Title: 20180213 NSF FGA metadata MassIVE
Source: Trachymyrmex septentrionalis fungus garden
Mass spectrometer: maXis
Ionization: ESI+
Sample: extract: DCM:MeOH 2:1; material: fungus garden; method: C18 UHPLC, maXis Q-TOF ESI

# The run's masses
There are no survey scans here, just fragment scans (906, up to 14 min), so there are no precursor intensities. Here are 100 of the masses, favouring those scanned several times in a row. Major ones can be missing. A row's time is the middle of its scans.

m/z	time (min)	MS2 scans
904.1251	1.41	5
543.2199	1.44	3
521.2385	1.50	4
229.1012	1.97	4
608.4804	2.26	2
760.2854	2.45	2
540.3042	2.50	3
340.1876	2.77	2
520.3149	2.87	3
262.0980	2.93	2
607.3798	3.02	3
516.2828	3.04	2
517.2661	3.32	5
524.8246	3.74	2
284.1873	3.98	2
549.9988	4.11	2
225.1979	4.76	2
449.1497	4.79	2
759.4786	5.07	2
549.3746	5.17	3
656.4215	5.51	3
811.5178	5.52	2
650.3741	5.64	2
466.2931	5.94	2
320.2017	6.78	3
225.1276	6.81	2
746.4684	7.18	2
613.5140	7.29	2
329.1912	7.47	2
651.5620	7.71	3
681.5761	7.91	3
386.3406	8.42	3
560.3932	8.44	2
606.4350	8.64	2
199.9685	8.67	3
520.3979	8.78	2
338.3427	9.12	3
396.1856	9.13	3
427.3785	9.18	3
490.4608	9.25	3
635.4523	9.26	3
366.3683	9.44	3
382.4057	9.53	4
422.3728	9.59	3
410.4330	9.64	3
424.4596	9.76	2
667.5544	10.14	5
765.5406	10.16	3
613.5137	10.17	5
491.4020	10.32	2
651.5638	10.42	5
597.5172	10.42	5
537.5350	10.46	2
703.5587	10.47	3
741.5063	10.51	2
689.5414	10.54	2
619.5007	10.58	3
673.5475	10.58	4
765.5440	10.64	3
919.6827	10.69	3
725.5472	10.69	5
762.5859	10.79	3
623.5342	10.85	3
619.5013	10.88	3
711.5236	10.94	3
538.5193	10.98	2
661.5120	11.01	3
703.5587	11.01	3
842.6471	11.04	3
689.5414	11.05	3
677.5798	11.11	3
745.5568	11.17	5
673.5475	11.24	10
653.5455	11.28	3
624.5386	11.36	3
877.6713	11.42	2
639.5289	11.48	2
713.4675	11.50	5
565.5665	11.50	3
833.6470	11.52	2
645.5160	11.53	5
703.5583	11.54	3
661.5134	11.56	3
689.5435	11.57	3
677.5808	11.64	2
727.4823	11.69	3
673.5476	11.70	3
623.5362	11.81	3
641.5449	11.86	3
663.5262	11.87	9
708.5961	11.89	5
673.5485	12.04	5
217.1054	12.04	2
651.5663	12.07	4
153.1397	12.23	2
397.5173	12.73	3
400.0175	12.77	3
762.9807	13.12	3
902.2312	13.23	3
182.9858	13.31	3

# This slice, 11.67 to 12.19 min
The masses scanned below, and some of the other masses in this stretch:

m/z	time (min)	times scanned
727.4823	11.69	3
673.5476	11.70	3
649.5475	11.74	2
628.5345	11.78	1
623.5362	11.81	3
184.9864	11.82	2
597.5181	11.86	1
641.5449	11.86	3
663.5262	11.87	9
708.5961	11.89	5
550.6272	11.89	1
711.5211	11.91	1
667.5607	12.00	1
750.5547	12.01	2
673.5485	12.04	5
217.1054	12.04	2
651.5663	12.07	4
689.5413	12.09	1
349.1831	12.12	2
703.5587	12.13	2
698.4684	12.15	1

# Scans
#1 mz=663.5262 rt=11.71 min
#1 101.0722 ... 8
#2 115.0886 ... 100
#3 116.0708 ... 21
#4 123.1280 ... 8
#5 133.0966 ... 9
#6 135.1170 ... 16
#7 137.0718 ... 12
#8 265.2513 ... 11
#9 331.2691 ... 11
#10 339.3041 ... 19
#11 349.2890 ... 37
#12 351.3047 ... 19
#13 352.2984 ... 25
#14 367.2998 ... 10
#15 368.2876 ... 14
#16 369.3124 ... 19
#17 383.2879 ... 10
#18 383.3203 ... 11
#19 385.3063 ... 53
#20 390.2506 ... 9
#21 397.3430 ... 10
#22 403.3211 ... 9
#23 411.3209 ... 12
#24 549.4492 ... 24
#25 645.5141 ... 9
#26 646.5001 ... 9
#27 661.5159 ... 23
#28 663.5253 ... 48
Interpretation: Fragments with one fitting formula: 135.1170 C10H15+, 116.0708 C5H10NO2+.

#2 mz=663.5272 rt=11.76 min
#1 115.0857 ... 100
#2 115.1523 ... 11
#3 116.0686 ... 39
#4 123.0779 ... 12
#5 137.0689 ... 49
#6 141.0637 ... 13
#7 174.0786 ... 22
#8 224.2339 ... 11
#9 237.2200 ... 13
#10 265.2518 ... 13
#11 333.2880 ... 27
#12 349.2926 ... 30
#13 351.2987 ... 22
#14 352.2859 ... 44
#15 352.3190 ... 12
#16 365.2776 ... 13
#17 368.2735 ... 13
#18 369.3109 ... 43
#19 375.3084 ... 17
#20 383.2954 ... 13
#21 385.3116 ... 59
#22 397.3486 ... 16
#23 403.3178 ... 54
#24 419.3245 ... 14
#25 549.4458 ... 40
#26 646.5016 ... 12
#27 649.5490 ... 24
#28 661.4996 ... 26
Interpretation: Mass differences fit NH3 to 646.5016. Fragments with one fitting formula: 115.0857 C5H11N2O+.

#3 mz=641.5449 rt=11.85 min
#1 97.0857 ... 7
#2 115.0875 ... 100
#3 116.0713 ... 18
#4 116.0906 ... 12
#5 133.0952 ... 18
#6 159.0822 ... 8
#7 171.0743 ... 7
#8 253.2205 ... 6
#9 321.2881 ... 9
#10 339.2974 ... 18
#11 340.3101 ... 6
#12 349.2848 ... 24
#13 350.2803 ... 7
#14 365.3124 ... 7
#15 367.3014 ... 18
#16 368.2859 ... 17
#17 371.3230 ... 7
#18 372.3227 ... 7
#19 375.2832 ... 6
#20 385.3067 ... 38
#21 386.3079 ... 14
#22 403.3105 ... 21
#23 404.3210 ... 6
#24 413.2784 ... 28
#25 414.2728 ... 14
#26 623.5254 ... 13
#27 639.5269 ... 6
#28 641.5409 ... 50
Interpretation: Ion formula probably C37H73N2O6+. This spectrum alone may not be enough to confirm it. Confidence 0.60.
Peak assignments: 641.5409 C37H73N2O6+ (precursor); 385.3067 C21H41N2O4+; 375.2832 C19H39N2O5+; 371.3230 C21H43N2O3+; 365.3124 C22H41N2O2+; 349.2848 C21H37N2O2+; 339.2974 C20H39N2O2+; 321.2881 C20H37N2O+; 116.0713 C5H10NO2+; 115.0875 C5H11N2O+

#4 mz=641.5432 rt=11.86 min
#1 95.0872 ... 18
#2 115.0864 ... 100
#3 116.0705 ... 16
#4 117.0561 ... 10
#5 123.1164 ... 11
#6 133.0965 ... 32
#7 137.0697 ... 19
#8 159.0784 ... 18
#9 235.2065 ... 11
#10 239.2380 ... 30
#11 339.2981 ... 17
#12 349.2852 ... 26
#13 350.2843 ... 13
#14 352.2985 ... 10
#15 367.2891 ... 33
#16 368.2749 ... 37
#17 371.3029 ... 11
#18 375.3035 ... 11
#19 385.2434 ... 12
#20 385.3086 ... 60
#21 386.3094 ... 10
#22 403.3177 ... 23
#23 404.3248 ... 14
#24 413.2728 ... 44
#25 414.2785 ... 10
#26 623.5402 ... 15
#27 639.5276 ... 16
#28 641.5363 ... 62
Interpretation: Fragments with one fitting formula: 123.1164 C9H15+, 116.0705 C5H10NO2+, 115.0864 C5H11N2O+.

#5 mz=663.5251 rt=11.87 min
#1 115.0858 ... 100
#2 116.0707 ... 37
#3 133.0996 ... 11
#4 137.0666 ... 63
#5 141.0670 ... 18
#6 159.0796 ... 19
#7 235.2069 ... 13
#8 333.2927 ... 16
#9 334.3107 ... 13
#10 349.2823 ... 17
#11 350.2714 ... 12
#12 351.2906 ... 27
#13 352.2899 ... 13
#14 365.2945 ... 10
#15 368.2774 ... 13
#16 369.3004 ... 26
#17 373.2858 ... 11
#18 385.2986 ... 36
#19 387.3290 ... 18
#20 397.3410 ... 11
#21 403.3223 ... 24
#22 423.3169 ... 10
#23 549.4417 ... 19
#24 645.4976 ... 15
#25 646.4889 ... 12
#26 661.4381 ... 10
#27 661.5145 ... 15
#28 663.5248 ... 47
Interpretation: Fragments with one fitting formula: 116.0707 C5H10NO2+, 115.0858 C5H11N2O+.

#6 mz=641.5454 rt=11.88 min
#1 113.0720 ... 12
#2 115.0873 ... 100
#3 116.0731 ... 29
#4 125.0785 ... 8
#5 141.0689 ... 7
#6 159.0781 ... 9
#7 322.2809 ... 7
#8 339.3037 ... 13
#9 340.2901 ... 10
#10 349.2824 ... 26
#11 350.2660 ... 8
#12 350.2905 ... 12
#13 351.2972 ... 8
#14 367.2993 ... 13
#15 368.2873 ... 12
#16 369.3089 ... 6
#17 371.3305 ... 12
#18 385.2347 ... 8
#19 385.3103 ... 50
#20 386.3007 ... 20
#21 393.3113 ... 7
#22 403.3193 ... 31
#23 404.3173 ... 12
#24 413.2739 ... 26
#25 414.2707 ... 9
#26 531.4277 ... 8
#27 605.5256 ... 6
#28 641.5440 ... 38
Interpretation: Fragments with one fitting formula: 115.0873 C5H11N2O+, 113.0720 C5H9N2O+.

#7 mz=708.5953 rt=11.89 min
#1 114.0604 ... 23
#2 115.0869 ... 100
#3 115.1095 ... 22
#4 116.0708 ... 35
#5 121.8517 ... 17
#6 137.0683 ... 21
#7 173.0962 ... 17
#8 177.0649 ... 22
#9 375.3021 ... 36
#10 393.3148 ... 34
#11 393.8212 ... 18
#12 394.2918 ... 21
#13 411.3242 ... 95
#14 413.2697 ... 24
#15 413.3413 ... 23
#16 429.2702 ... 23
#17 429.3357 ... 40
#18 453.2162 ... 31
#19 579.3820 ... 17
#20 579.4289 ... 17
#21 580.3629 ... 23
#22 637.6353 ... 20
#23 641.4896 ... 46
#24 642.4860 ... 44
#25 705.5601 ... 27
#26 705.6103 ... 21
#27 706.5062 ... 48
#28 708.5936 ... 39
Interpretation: Fragments with one fitting formula: 116.0708 C5H10NO2+, 115.0869 C5H11N2O+.

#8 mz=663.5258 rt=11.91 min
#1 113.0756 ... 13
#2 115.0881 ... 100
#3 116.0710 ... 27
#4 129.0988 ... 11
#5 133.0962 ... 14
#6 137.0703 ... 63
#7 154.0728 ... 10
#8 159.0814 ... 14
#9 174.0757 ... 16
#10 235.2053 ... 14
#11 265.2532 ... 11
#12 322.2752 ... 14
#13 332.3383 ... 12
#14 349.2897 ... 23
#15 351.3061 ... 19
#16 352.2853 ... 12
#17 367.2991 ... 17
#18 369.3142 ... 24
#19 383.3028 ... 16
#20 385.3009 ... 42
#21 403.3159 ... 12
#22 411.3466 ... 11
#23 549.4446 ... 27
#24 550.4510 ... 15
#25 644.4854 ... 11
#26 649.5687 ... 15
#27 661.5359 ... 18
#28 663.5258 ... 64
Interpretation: Fragments with one fitting formula: 133.0962 C5H13N2O2+, 116.0710 C5H10NO2+.

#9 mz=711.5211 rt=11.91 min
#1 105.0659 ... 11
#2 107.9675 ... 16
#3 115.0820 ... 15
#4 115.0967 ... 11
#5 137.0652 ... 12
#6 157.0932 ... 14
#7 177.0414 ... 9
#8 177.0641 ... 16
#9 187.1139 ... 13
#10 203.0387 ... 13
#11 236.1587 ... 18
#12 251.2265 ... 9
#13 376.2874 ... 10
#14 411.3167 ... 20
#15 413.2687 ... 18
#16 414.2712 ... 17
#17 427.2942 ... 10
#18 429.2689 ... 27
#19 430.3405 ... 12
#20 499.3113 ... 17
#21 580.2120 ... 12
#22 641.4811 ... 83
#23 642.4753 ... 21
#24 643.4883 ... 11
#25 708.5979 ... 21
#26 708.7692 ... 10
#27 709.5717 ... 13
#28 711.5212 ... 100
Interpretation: Fragments with one fitting formula: 115.0967 C4H11N4+.

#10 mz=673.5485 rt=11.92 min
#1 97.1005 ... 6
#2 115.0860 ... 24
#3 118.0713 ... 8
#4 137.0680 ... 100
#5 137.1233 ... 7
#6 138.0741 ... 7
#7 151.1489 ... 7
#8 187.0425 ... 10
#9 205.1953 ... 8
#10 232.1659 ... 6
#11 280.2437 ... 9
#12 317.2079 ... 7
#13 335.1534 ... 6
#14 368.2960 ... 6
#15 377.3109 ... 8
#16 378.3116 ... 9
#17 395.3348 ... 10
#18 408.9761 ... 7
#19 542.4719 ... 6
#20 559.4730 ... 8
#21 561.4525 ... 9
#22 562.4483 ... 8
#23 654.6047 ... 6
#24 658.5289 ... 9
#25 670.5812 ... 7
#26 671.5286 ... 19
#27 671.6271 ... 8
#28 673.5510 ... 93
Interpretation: Fragments with one fitting formula: 151.1489 C11H19+, 115.0860 C5H11N2O+, 97.1005 C7H13+.

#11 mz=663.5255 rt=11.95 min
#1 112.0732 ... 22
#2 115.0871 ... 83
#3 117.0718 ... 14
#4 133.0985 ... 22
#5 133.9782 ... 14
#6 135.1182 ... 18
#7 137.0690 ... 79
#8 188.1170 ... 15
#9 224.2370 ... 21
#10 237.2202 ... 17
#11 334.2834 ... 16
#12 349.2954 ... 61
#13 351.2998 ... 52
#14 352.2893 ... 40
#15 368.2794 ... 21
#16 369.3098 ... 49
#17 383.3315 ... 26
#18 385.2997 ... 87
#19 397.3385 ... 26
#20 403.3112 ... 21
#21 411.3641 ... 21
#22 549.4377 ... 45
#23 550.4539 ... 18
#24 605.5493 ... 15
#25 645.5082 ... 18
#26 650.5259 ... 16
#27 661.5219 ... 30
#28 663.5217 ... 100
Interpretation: Fragments with one fitting formula: 115.0871 C5H11N2O+.

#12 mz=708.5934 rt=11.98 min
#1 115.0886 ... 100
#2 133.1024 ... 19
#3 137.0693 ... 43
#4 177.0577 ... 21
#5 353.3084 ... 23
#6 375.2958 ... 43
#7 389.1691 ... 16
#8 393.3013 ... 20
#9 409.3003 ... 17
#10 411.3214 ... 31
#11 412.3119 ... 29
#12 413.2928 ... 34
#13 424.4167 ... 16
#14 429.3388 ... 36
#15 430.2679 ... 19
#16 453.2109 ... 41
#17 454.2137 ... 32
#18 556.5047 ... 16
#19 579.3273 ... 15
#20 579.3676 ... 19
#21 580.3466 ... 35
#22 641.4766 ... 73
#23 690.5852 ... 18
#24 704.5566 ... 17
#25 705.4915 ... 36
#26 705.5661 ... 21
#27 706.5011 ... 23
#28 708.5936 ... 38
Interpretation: Mass differences fit H2O to 690.5852.

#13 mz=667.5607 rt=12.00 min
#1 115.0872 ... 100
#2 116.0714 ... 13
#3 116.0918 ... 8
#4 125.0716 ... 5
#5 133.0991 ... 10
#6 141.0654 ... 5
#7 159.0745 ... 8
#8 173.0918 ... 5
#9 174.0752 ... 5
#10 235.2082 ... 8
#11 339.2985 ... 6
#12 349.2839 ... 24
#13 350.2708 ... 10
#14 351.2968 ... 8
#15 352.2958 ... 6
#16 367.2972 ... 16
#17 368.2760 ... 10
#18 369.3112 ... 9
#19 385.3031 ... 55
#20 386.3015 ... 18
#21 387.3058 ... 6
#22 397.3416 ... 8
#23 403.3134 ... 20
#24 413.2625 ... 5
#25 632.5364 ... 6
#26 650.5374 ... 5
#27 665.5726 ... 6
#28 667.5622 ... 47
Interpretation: Fragments with one fitting formula: 116.0714 C5H10NO2+, 115.0872 C5H11N2O+.

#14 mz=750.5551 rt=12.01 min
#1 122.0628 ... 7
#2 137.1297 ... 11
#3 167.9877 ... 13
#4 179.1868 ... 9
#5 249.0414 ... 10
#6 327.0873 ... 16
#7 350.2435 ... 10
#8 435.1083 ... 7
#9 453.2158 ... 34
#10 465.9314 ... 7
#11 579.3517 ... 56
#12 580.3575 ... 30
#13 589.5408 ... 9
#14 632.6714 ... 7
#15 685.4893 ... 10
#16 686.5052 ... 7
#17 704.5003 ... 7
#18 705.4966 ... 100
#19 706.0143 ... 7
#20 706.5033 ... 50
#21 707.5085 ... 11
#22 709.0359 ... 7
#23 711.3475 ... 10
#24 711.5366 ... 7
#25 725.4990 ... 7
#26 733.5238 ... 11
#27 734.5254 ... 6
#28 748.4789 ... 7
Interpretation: Mass differences fit NH3 to 733.5238, C2H7N to 705.4966.

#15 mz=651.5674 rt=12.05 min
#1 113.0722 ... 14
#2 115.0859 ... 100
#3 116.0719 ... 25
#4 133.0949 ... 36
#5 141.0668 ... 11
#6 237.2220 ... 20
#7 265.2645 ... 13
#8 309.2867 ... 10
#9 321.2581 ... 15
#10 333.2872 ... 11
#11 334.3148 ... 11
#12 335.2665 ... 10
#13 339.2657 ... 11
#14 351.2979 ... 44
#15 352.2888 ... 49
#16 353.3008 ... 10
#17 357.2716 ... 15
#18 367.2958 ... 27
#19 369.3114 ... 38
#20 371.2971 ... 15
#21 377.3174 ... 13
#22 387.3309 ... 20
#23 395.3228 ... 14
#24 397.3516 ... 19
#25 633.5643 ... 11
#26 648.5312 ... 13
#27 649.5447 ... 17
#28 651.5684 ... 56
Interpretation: Ion formula probably C39H75N2O5+. Confidence 0.58.
Peak assignments: 651.5684 C39H75N2O5+ (precursor); 395.3228 C23H43N2O3+; 377.3174 C23H41N2O2+; 369.3114 C21H41N2O3+; 367.2958 C21H39N2O3+; 357.2716 C19H37N2O4+; 351.2979 C21H39N2O2+; 321.2581 C24H33+; 265.2645 C17H33N2+; 237.2220 C16H29O+; 141.0668 C6H9N2O2+; 115.0859 C5H11N2O+
Possible structures for C39H74N2O5 [M+H]+ (probability): CCCCCCCCC=CCCCCCCCC(=O)OC(CCCCCCCC)CCCCCCC(=O)NC(CCCN)C(=O)O: 0.18; other: 0.82

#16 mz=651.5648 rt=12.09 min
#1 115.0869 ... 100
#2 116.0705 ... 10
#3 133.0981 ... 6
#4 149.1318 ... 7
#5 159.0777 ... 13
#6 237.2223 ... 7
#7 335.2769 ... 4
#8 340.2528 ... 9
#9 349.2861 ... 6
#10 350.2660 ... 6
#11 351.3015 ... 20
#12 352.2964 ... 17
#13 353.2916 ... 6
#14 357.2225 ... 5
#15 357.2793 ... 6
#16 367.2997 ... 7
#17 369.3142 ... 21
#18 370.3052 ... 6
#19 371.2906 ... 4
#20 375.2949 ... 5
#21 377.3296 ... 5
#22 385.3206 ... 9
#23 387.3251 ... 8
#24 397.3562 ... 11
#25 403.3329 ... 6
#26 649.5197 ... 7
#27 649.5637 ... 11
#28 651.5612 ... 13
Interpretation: Fragments with one fitting formula: 116.0705 C5H10NO2+, 115.0869 C5H11N2O+.

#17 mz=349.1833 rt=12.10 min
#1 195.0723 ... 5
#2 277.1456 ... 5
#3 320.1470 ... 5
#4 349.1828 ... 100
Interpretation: Ion formula probably C18H23F2N4O+. Confidence 0.71.
Peak assignments: 349.1828 C18H23F2N4O+ (precursor); 277.1456 C14H18FN4O+; 195.0723 C10H9F2N2+
Possible structures for C18H22F2N4O [M+H]+ (probability): CC(NC(=O)C1CC12CCNCC2)c1nc2ccccc2n1C(F)F: 0.10; other: 0.90

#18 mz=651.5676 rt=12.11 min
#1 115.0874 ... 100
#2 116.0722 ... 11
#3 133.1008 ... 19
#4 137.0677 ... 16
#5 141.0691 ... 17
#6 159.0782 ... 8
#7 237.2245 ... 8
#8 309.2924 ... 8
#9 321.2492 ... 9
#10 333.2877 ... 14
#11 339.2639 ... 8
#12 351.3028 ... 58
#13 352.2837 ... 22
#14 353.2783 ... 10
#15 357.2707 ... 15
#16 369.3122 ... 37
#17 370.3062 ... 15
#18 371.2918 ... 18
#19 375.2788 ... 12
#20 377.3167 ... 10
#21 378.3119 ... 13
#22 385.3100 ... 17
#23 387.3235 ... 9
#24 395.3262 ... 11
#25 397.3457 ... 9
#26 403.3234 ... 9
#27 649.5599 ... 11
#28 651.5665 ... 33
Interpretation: Fragments with one fitting formula: 133.1008 C10H13+, 115.0874 C5H11N2O+. Tentative formulas, best first: C39H75N2O5+, score 0.12.

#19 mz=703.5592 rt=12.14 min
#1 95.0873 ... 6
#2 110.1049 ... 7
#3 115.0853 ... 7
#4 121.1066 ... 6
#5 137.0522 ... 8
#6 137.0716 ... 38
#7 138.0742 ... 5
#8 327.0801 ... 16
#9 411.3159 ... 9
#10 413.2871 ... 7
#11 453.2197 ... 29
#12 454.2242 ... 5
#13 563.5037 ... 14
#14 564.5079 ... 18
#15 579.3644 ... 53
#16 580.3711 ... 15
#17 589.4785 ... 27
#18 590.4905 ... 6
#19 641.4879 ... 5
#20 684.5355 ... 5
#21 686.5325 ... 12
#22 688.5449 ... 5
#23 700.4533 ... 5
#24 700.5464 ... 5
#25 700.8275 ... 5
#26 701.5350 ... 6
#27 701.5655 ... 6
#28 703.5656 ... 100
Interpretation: Mass differences fit NH3 to 686.5325. Fragments with one fitting formula: 115.0853 C5H11N2O+.

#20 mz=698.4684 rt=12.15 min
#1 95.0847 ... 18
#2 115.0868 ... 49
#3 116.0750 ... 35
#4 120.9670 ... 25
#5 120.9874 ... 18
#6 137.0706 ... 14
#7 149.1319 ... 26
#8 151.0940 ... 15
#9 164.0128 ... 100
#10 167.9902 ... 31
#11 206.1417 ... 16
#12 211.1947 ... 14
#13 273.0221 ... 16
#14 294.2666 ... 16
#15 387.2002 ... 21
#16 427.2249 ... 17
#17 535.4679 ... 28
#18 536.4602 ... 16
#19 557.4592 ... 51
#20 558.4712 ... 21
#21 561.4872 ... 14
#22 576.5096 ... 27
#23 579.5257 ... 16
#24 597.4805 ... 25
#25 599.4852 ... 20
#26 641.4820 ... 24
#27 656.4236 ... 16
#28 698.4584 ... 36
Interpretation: Ion formula probably C36H70NNaO8P+. This scan alone may not settle the call.

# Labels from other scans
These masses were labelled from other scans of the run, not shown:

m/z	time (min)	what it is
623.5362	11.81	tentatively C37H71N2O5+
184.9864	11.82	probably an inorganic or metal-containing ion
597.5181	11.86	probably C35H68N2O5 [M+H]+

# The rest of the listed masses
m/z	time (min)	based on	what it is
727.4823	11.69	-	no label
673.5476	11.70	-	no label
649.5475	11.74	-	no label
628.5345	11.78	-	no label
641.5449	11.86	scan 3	tentatively C37H73N2O6+
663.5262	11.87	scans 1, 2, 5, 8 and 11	no label
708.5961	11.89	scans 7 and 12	no label
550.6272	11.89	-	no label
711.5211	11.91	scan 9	no label
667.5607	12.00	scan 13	no label
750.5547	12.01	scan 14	no label
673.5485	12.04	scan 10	no label
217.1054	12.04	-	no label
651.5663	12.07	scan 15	tentatively C39H75N2O5+
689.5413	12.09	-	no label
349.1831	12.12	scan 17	tentatively C18H23F2N4O+
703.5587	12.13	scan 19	no label
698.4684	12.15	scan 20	tentatively C36H70NNaO8P+